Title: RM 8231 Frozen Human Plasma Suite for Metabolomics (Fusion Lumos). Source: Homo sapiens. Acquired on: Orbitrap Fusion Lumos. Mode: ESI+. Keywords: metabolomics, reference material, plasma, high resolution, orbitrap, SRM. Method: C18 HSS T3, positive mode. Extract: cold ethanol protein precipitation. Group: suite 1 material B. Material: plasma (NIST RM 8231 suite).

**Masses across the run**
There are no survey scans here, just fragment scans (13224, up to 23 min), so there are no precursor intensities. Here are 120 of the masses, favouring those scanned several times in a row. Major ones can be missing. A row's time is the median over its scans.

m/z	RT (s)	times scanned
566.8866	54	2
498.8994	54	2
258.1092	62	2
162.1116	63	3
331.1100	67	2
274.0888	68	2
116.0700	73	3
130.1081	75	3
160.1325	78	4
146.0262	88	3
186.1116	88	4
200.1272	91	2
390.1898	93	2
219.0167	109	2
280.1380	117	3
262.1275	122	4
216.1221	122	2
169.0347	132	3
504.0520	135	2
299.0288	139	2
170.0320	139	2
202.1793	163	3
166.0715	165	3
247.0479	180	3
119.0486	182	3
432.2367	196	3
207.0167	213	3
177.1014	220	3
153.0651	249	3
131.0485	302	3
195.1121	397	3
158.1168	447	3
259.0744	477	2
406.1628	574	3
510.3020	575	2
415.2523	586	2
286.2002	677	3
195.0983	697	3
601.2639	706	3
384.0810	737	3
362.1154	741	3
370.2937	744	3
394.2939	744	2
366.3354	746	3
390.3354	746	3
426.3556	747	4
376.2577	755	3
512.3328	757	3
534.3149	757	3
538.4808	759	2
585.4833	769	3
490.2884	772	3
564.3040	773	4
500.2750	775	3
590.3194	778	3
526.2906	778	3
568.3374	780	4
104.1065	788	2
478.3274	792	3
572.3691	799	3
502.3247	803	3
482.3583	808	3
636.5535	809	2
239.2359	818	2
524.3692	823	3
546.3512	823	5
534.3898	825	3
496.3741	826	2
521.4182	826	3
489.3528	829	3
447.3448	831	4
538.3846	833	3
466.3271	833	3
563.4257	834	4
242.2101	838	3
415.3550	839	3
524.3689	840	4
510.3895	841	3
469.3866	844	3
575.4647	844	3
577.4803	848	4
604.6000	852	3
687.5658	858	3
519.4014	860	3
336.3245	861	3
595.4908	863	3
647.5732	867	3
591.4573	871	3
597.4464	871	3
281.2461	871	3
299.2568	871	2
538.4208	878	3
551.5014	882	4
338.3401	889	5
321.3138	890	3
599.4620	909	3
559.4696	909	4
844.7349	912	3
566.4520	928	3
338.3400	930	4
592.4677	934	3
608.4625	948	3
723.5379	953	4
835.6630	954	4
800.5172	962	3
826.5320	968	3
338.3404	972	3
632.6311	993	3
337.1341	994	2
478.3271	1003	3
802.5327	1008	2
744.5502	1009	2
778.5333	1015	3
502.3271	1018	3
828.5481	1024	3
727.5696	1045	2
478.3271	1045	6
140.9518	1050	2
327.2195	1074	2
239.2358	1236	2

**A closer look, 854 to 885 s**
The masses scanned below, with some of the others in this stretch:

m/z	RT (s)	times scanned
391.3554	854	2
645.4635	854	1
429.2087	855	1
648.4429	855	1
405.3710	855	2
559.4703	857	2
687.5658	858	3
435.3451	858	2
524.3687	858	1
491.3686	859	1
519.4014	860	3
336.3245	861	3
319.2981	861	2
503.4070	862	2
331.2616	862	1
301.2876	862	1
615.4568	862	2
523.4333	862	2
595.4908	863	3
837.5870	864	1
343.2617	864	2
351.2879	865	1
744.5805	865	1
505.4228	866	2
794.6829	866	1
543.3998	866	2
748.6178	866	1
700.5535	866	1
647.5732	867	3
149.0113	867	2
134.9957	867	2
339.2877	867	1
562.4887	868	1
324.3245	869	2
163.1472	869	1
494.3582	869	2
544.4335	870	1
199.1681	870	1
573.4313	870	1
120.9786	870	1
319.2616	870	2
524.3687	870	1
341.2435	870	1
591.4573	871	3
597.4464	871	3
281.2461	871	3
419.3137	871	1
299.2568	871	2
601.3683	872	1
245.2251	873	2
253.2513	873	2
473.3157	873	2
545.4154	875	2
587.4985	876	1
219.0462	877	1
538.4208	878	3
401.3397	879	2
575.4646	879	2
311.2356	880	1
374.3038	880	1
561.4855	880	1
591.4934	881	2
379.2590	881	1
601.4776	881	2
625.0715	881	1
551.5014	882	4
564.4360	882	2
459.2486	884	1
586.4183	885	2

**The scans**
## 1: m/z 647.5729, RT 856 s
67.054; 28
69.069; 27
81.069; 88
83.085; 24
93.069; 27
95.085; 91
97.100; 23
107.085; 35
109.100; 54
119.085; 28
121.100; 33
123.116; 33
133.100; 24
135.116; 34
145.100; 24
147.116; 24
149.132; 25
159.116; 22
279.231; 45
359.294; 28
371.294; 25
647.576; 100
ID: Tentative formulas, best first: C45H75O2+, score 0.72. Assuming C45H75O2+: peaks explained: 159.116 C12H15+, 149.132 C11H17+, 147.116 C11H15+, 145.100 C11H13+, 135.116 C10H15+, 133.100 C10H13+, 123.116 C9H15+, 121.100 C9H13+, 119.085 C9H11+, 109.100 C8H13+, 107.085 C8H11+, 97.100 C7H13+, 95.085 C7H11+, 93.069 C7H9+, 83.085 C6H11+, 81.069 C6H9+, 69.069 C5H9+, 67.054 C5H7+.

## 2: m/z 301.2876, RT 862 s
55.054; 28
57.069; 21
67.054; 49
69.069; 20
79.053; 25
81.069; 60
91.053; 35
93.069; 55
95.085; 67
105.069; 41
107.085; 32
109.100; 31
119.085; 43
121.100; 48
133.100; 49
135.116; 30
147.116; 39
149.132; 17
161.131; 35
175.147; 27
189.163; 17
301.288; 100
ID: Composition C22H37+; not identified further. Confidence 0.97.
Annotated peaks: 55.054: C4H7+; 57.069: C4H9+; 67.054: C5H7+; 69.069: C5H9+; 79.053: C6H7+; 81.069: C6H9+; 91.053: C7H7+; 93.069: C7H9+; 95.085: C7H11+; 105.069: C8H9+; 107.085: C8H11+; 109.100: C8H13+; 119.085: C9H11+; 121.100: C9H13+; 133.100: C10H13+; 135.116: C10H15+; 147.116: C11H15+; 149.132: C11H17+; 161.131: C12H17+; 175.147: C13H19+; 189.163: C14H21+; 301.288: C22H37+ (precursor)

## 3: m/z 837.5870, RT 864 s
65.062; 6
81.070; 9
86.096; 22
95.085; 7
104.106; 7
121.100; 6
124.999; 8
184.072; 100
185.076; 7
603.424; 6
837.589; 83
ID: Fragments with one fitting formula: 121.100 C9H13+, 104.106 C5H14NO+, 95.085 C7H11+, 86.096 C5H12N+, 81.070 C6H9+.

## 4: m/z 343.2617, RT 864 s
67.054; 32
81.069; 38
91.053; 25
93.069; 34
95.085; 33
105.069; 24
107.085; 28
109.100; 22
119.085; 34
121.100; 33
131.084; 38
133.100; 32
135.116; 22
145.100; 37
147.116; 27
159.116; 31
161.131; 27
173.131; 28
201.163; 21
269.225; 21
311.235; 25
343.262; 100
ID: Composition C23H35O2+; not identified further. Confidence 1.00. Likely class: Fatty Acyls.
Annotated peaks: 67.054: C5H7+; 81.069: C6H9+; 91.053: C7H7+; 93.069: C7H9+; 95.085: C7H11+; 105.069: C8H9+; 107.085: C8H11+; 109.100: C8H13+; 119.085: C9H11+; 121.100: C9H13+; 131.084: C10H11+; 133.100: C10H13+; 135.116: C10H15+; 145.100: C11H13+; 147.116: C11H15+; 159.116: C12H15+; 161.131: C12H17+; 173.131: C13H17+; 201.163: C15H21+; 269.225: C20H29+ loss of C3H6O2; 311.235: C22H31O+ loss of CH4O; 343.262: C23H35O2+ (precursor)

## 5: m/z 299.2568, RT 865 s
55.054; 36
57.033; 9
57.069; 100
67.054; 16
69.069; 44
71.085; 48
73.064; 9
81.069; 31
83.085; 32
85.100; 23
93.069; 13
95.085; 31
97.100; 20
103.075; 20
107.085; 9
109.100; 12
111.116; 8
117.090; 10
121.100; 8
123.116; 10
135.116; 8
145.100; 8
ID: Composition C18H35O3+; not identified further. Confidence 1.00. Likely class: Glycerolipids.
Annotated peaks: 55.054: C4H7+; 57.033: C3H5O+; 57.069: C4H9+; 67.054: C5H7+; 69.069: C5H9+; 71.085: C5H11+; 73.064: C4H9O+; 81.069: C6H9+; 83.085: C6H11+; 85.100: C6H13+; 93.069: C7H9+; 95.085: C7H11+; 97.100: C7H13+; 103.075: C5H11O2+; 107.085: C8H11+; 109.100: C8H13+; 111.116: C8H15+; 117.090: C6H13O2+; 121.100: C9H13+; 123.116: C9H15+; 135.116: C10H15+; 145.100: C11H13+

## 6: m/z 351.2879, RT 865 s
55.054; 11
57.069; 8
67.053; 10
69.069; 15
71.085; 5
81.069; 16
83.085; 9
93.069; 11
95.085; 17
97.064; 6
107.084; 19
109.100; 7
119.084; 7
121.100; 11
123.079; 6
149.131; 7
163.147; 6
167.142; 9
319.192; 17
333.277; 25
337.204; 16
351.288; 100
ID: Composition C22H39O3+; not identified further. Confidence 0.98.
Annotated peaks: 55.054: C4H7+; 57.069: C4H9+; 67.053: C5H7+; 69.069: C5H9+; 71.085: C5H11+; 81.069: C6H9+; 83.085: C6H11+; 93.069: C7H9+; 95.085: C7H11+; 97.064: C6H9O+; 107.084: C8H11+; 109.100: C8H13+; 119.084: C9H11+; 121.100: C9H13+; 123.079: C8H11O+; 149.131: C11H17+; 163.147: C12H19+; 167.142: C11H19O+; 333.277: C22H37O2+ loss of H2O; 351.288: C22H39O3+ (precursor)

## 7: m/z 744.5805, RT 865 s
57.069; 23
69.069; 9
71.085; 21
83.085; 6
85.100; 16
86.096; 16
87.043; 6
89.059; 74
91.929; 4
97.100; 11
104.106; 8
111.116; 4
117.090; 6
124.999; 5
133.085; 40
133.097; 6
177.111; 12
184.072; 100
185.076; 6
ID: Fragments with one fitting formula: 133.097 C5H13N2O2+, 133.085 C6H13O3+, 117.090 C6H13O2+, 104.106 C5H14NO+, 97.100 C7H13+, 89.059 C4H9O2+, 87.043 C4H7O2+, 86.096 C5H12N+, 85.100 C6H13+, 83.085 C6H11+, 71.085 C5H11+, 69.069 C5H9+, 57.069 C4H9+. Often a marker: 133.085 (polyethylene glycol unit), 89.059 (polyethylene glycol unit); isomers are possible.

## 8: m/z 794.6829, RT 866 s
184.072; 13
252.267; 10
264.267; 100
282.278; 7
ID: Ion C48H92NO7+, likely [M+H-H2O]+ of C48H93NO8; structure open. Confidence 0.93. Likely class: Sphingolipids.
Annotated peaks: 252.267: C17H34N+; 264.267: C18H34N+; 282.278: C18H36NO+

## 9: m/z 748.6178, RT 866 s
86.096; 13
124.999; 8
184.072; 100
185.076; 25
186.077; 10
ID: [M+H]+ of PC O-34:0, C42H86NO7P (rule-based lipid annotation).
Annotated peaks: 86.096: C5H12N+; 124.999: C2H6O4P+; 184.072: C5H15NO4P+

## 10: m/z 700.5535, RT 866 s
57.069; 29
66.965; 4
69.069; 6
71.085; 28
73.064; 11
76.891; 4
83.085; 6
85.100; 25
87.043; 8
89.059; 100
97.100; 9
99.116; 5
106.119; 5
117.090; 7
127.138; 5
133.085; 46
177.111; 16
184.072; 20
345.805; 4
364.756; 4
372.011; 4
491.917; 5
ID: Ion C36H78NO11+, likely [M+NH4]+ of C36H74O11; structure open. Confidence 0.97. Likely class: Organooxygen compounds.
Annotated peaks: 57.069: C4H9+; 69.069: C5H9+; 71.085: C5H11+; 73.064: C4H9O+; 83.085: C6H11+; 85.100: C6H13+; 87.043: C4H7O2+; 89.059: C4H9O2+; 97.100: C7H13+; 99.116: C7H15+; 117.090: C6H13O2+; 133.085: C6H13O3+; 177.111: C8H17O4+
Structure candidates for C36H74O11 [M+NH4]+, most likely first: CCCCCCCCCCCCCCCCOCCOCCOCCOCCOCCOCCOCCOCCOCCOCCO (0.51); none of these (0.49)

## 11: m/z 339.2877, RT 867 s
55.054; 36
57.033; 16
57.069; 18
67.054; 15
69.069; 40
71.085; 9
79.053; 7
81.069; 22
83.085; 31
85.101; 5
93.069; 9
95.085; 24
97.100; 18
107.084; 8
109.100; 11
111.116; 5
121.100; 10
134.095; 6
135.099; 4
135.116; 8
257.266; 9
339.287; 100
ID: Ion C21H39O3+, likely [M+H-H2O]+ of C21H40O4; structure open. Confidence 0.97. Likely class: Glycerolipids.
Annotated peaks: 55.054: C4H7+; 57.033: C3H5O+; 57.069: C4H9+; 67.054: C5H7+; 69.069: C5H9+; 71.085: C5H11+; 79.053: C6H7+; 81.069: C6H9+; 83.085: C6H11+; 85.101: C6H13+; 93.069: C7H9+; 95.085: C7H11+; 97.100: C7H13+; 107.084: C8H11+; 109.100: C8H13+; 111.116: C8H15+; 121.100: C9H13+; 135.116: C10H15+; 339.287: C21H39O3+ (precursor)

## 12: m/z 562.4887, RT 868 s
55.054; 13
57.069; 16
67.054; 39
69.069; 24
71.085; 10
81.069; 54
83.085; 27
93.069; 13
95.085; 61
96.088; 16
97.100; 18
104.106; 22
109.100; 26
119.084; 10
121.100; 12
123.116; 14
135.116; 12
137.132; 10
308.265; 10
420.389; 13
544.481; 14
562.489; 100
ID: Ion formula probably C36H65O4+. What was isolated is the M+1 isotope of that ion. Confidence 0.56.

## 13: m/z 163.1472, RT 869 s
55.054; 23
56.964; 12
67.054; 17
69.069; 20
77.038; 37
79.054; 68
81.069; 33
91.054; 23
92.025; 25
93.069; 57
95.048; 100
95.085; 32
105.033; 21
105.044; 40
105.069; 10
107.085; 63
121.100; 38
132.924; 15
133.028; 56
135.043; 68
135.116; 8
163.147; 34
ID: Ion formula probably C12H19+. Confidence 0.50.
Annotated peaks: 55.054: C4H7+; 67.054: C5H7+ loss of C7H12; 69.069: C5H9+ loss of C7H10; 77.038: C6H5+ loss of C6H14; 79.054: C6H7+ loss of C6H12; 81.069: C6H9+ loss of C6H10; 91.054: C7H7+ loss of C5H12; 93.069: C7H9+ loss of C5H10; 95.085: C7H11+ loss of C5H8; 105.069: C8H9+ loss of C4H10; 107.085: C8H11+ loss of C4H8; 121.100: C9H13+ loss of C3H6; 135.116: C10H15+ loss of C2H4; 163.147: C12H19+ (precursor)

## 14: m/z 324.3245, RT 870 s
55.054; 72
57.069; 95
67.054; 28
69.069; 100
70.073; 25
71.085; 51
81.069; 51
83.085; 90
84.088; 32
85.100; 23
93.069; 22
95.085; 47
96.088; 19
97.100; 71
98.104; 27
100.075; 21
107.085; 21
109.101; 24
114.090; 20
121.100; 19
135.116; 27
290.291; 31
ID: Tentatively the lipid FA 21:1 amide (C21H41NO, [M+H]+). Confidence 0.56.
Annotated peaks: 55.054: C4H7+; 57.069: C4H9+; 67.054: C5H7+; 69.069: C5H9+; 71.085: C5H11+; 81.069: C6H9+; 83.085: C6H11+; 85.100: C6H13+; 93.069: C7H9+; 95.085: C7H11+; 97.100: C7H13+; 100.075: C5H10NO+; 107.085: C8H11+; 109.101: C8H13+; 114.090: C6H12NO+; 121.100: C9H13+; 135.116: C10H15+

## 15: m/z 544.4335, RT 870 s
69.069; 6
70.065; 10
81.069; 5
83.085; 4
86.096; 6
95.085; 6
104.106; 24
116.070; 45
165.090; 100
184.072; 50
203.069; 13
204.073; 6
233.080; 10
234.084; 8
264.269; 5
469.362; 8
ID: Fragments with one fitting formula: 165.090 C10H13O2+, 116.070 C5H10NO2+, 104.106 C5H14NO+, 95.085 C7H11+, 86.096 C5H12N+, 81.069 C6H9+, 70.065 C4H8N+, 69.069 C5H9+. Often a marker: 104.106 (choline); isomers are possible.

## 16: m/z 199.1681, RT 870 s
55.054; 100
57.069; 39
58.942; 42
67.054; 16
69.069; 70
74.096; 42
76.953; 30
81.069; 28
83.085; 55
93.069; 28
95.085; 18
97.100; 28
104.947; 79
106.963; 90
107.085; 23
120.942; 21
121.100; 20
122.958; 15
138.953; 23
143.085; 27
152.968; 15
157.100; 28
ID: Composition C12H23O2+; not identified further. Confidence 1.00.
Annotated peaks: 55.054: C4H7+; 57.069: C4H9+; 67.054: C5H7+; 69.069: C5H9+; 81.069: C6H9+; 83.085: C6H11+; 93.069: C7H9+; 95.085: C7H11+; 97.100: C7H13+; 107.085: C8H11+; 121.100: C9H13+

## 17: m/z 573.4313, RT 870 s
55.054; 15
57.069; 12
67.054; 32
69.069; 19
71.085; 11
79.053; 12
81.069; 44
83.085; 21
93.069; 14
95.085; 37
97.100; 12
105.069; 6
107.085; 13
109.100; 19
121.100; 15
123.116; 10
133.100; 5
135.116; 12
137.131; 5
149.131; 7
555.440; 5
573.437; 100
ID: Tentative formulas, best first: C36H61O3S+, score 0.12. Fragments with one fitting formula: 149.131 C11H17+, 137.131 C10H17+, 135.116 C10H15+, 133.100 C10H13+, 123.116 C9H15+, 121.100 C9H13+, 109.100 C8H13+, 107.085 C8H11+, 105.069 C8H9+, 97.100 C7H13+, 95.085 C7H11+, 93.069 C7H9+, 83.085 C6H11+, 81.069 C6H9+, 79.053 C6H7+, 71.085 C5H11+, 69.069 C5H9+, 67.054 C5H7+, 57.069 C4H9+, 55.054 C4H7+.

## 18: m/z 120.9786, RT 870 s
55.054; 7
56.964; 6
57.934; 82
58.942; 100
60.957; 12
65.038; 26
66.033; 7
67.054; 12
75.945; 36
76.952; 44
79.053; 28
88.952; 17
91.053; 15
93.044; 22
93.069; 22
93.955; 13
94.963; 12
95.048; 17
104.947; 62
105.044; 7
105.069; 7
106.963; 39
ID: Likely inorganic or metal-containing ion. Confidence 0.80.

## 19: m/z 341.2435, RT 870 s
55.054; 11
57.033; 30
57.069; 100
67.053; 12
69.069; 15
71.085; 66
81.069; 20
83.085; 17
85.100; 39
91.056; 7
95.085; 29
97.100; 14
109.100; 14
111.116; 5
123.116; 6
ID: Composition C21H34NaO2+; not identified further. This ion alone may not settle the call. Confidence 0.98.
Annotated peaks: 55.054: C4H7+; 57.033: C3H5O+; 57.069: C4H9+; 67.053: C5H7+; 69.069: C5H9+; 71.085: C5H11+; 81.069: C6H9+; 83.085: C6H11+; 85.100: C6H13+; 95.085: C7H11+; 97.100: C7H13+; 109.100: C8H13+; 111.116: C8H15+; 123.116: C9H15+

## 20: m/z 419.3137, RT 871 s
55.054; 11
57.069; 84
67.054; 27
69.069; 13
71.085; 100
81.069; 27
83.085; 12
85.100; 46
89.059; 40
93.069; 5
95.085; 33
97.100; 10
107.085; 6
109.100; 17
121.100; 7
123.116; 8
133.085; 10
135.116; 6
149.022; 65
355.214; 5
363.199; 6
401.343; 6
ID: Composition C26H43O4+; not identified further. Confidence 1.00. Likely class: Benzene and substituted derivatives.
Annotated peaks: 55.054: C4H7+; 57.069: C4H9+; 67.054: C5H7+; 69.069: C5H9+; 71.085: C5H11+; 81.069: C6H9+; 83.085: C6H11+; 85.100: C6H13+; 93.069: C7H9+; 95.085: C7H11+; 97.100: C7H13+; 107.085: C8H11+; 109.100: C8H13+; 121.100: C9H13+; 123.116: C9H15+; 135.116: C10H15+; 149.022: C8H5O3+

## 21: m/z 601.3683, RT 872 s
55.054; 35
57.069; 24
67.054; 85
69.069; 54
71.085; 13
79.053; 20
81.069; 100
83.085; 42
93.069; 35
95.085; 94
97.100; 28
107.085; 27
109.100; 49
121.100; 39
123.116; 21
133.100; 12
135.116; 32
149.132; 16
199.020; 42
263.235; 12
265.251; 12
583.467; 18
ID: Tentative formulas, best first: C33H54NaO8+, score 0.32. Fragments with one fitting formula: 149.132 C11H17+, 135.116 C10H15+, 133.100 C10H13+, 123.116 C9H15+, 121.100 C9H13+, 109.100 C8H13+, 107.085 C8H11+, 97.100 C7H13+, 95.085 C7H11+, 93.069 C7H9+, 83.085 C6H11+, 81.069 C6H9+, 79.053 C6H7+, 71.085 C5H11+, 69.069 C5H9+, 67.054 C5H7+, 57.069 C4H9+, 55.054 C4H7+.

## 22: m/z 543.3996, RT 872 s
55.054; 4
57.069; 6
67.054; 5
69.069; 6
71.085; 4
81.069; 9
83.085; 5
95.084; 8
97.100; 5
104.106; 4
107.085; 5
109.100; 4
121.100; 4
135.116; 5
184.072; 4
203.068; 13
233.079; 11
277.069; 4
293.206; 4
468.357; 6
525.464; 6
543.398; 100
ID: Fragments with one fitting formula: 135.116 C10H15+, 121.100 C9H13+, 109.100 C8H13+, 107.085 C8H11+, 104.106 C5H14NO+, 97.100 C7H13+, 95.084 C7H11+, 83.085 C6H11+, 81.069 C6H9+, 71.085 C5H11+, 69.069 C5H9+, 67.054 C5H7+, 57.069 C4H9+, 55.054 C4H7+. Often a marker: 104.106 (choline); isomers are possible.

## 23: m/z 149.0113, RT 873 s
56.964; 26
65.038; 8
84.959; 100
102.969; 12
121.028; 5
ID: Reads as calcium adduct ion (CaC3H9O4+). A better scan would help confirm this. Confidence 0.94.

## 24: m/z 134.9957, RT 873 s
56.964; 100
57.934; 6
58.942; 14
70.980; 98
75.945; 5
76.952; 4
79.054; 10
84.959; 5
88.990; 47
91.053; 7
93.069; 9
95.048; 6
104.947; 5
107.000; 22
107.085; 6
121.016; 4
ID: Reads as calcium adduct ion (CaC2H7O4+). Confidence 0.93.

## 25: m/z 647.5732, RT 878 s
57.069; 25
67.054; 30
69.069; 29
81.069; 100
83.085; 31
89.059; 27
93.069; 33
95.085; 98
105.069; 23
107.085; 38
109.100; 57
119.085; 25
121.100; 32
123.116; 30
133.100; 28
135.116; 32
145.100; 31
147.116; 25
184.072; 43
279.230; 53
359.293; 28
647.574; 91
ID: The ion is best explained as C45H75O2+.
Annotated peaks: 57.069: C4H9+; 67.054: C5H7+; 69.069: C5H9+; 81.069: C6H9+; 83.085: C6H11+; 93.069: C7H9+; 95.085: C7H11+; 105.069: C8H9+; 107.085: C8H11+; 109.100: C8H13+; 119.085: C9H11+; 121.100: C9H13+; 123.116: C9H15+; 133.100: C10H13+; 135.116: C10H15+; 145.100: C11H13+; 147.116: C11H15+; 279.230: C18H31O2+; 359.293: C24H39O2+; 647.574: C45H75O2+ (precursor)

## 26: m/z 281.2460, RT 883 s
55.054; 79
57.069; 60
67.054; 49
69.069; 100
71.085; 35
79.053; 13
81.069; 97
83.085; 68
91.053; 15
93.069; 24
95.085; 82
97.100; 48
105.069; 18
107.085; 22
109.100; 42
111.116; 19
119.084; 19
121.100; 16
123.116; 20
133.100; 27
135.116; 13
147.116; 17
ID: FA 18:2, C18H32O2, [M+H]+ (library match). Double-bond position and branching are not determined. Belongs to fatty acid.
Annotated peaks: 55.054: C4H7+; 57.069: C4H9+; 67.054: C5H7+; 69.069: C5H9+; 71.085: C5H11+; 79.053: C6H7+; 81.069: C6H9+; 83.085: C6H11+; 91.053: C7H7+; 93.069: C7H9+; 95.085: C7H11+; 97.100: C7H13+; 105.069: C8H9+; 107.085: C8H11+; 109.100: C8H13+; 111.116: C8H15+; 119.084: C9H11+; 121.100: C9H13+; 123.116: C9H15+; 133.100: C10H13+; 135.116: C10H15+; 147.116: C11H15+

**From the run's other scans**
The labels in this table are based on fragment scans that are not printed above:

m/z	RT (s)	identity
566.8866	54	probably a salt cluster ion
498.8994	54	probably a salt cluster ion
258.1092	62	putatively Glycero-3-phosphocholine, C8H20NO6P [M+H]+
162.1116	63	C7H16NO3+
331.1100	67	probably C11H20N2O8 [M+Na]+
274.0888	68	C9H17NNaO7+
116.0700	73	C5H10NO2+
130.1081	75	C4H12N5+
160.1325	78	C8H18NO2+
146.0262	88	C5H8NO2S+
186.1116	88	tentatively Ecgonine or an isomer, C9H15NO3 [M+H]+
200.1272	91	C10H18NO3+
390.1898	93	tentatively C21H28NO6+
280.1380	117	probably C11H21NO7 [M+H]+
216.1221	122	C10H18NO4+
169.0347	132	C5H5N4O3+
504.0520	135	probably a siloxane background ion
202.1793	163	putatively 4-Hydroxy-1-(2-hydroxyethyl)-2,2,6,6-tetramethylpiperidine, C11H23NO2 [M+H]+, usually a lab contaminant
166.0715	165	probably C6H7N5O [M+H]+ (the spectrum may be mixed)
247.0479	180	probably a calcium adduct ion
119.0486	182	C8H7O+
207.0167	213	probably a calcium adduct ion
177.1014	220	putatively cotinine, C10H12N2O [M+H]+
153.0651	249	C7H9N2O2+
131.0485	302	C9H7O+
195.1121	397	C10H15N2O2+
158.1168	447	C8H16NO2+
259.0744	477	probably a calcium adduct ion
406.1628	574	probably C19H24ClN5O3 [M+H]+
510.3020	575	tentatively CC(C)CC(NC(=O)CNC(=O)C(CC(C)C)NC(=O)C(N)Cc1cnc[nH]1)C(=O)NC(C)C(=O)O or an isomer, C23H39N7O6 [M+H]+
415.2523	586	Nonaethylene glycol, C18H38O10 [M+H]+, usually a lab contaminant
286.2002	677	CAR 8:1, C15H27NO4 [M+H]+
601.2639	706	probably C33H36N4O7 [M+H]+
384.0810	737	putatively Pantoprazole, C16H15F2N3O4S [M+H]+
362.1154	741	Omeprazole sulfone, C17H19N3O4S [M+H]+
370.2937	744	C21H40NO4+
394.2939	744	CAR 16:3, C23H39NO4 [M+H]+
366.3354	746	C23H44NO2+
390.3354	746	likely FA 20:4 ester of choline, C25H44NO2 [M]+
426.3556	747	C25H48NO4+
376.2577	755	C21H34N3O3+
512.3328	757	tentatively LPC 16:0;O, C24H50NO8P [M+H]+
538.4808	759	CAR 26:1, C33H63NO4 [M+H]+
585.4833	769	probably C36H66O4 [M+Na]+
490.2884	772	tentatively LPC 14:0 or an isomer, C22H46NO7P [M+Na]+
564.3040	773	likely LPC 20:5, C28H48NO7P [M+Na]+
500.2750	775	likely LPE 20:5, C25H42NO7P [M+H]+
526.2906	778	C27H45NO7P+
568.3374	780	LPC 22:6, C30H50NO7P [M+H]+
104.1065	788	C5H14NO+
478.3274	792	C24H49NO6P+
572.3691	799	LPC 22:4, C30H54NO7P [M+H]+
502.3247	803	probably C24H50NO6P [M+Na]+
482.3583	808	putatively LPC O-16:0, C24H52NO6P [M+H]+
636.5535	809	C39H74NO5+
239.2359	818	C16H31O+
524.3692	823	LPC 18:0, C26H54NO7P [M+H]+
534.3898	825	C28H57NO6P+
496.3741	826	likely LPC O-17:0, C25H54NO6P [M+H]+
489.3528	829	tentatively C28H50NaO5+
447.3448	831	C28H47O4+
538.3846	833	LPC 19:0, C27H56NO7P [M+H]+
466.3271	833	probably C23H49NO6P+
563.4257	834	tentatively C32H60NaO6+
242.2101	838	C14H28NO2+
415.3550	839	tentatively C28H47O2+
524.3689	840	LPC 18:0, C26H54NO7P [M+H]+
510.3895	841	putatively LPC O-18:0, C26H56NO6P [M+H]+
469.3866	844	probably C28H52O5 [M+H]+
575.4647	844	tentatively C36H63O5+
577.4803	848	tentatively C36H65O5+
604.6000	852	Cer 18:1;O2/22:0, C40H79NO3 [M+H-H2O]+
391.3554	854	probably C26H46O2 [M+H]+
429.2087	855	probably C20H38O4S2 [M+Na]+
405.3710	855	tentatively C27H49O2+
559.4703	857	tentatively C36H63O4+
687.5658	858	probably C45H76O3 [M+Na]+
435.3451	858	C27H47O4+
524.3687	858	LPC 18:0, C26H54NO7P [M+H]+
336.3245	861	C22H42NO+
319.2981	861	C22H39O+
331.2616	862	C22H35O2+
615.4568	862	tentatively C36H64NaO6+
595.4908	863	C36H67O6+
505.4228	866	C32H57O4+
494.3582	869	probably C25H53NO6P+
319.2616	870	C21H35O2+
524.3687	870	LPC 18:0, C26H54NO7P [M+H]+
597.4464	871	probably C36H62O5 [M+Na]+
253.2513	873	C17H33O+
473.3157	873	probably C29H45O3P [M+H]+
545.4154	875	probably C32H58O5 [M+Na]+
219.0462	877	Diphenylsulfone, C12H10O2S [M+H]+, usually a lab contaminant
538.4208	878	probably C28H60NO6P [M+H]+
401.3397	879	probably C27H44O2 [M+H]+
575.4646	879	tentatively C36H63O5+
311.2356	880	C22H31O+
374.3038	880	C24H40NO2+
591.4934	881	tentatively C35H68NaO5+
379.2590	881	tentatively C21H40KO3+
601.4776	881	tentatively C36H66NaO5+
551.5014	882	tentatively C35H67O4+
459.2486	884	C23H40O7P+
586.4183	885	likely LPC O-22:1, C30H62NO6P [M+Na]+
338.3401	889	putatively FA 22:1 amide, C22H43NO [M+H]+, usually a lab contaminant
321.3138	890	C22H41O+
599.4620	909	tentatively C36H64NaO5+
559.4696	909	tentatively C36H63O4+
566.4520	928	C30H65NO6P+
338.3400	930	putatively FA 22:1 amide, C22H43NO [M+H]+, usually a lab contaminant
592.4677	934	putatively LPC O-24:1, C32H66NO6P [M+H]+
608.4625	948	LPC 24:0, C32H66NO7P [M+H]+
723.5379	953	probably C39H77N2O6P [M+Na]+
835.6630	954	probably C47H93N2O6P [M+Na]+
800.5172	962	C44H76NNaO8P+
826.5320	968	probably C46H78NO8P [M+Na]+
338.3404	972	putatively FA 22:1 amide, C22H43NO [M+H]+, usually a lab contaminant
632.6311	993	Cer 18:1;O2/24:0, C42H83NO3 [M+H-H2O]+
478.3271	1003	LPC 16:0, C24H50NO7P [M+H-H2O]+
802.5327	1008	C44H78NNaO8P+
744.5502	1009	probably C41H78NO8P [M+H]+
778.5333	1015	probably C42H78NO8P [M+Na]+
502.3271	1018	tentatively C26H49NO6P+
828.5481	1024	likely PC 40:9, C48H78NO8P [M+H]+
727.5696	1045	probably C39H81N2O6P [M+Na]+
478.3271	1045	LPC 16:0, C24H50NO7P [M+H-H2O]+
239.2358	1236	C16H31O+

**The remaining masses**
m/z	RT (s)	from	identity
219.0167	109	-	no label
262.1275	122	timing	probably [M+H-H2O]+ of the molecule that gives 280.1380 (C11H21NO7)
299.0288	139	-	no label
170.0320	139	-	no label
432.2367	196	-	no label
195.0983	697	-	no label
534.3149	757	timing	probably [M+Na]+ of the molecule that gives 512.3328 (tentatively LPC 16:0;O)
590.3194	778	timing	probably [M+Na]+ of the molecule that gives 568.3374 (LPC 22:6)
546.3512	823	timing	probably [M+Na]+ of the molecule that gives 524.3692 (LPC 18:0)
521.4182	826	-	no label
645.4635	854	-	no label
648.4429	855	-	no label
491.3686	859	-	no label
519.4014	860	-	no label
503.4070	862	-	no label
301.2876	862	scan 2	C22H37+
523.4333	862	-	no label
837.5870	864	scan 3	no label
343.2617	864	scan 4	C23H35O2+
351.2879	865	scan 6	C22H39O3+
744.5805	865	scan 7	no label
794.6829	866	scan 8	probably C48H93NO8 [M+H-H2O]+
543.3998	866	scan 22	no label
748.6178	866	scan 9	PC O-34:0, C42H86NO7P [M+H]+
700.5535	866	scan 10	probably C36H74O11 [M+NH4]+
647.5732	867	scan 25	C45H75O2+
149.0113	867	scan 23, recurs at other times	probably a calcium adduct ion (perhaps background, or a peak's tail)
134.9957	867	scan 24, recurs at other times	probably a calcium adduct ion (perhaps background, or a peak's tail)
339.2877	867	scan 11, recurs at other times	probably C21H40O4 [M+H-H2O]+ (perhaps background, or a peak's tail)
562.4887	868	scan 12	perhaps an isotope peak of C36H65O4+
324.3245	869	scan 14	tentatively FA 21:1 amide, C21H41NO [M+H]+, usually a lab contaminant
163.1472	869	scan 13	tentatively C12H19+
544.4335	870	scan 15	no label
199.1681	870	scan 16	C12H23O2+
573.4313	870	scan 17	no label
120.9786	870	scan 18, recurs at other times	probably an inorganic or metal-containing ion (perhaps background, or a peak's tail)
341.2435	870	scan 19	probably C21H34NaO2+
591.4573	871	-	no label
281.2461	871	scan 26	putatively FA 18:2, C18H32O2 [M+H]+
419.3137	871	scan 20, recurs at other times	C26H43O4+ (perhaps background, or a peak's tail)
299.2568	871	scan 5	C18H35O3+
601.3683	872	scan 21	no label
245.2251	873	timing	probably [M+H-2H2O]+ of the molecule that gives 281.2461 (putatively FA 18:2)
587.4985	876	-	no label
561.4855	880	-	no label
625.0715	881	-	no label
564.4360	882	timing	probably [M+H]+ of the molecule that gives 586.4183 (likely LPC O-22:1)
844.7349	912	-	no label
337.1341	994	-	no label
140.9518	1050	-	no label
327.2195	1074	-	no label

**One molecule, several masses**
- At 117 s, 2 masses probably come from one molecule, C11H21NO7: 280.1380 [M+H]+ and 262.1275 [M+H-H2O]+.
- At 757 s, 2 masses probably come from one molecule, tentatively LPC 16:0;O (C24H50NO8P): 512.3328 [M+H]+ and 534.3149 [M+Na]+.
- At 780 s, 2 masses probably come from one molecule, LPC 22:6 (C30H50NO7P): 568.3374 [M+H]+ and 590.3194 [M+Na]+.
- At 823 s, 2 masses probably come from one molecule, LPC 18:0 (C26H54NO7P): 524.3692 [M+H]+ and 546.3512 [M+Na]+.
- At 871 s, 2 masses probably come from one molecule, putatively FA 18:2 (C18H32O2): 281.2461 [M+H]+ and 245.2251 [M+H-2H2O]+.
- At 885 s, 2 masses probably come from one molecule, likely LPC O-22:1 (C30H62NO6P): 586.4183 [M+Na]+ and 564.4360 [M+H]+.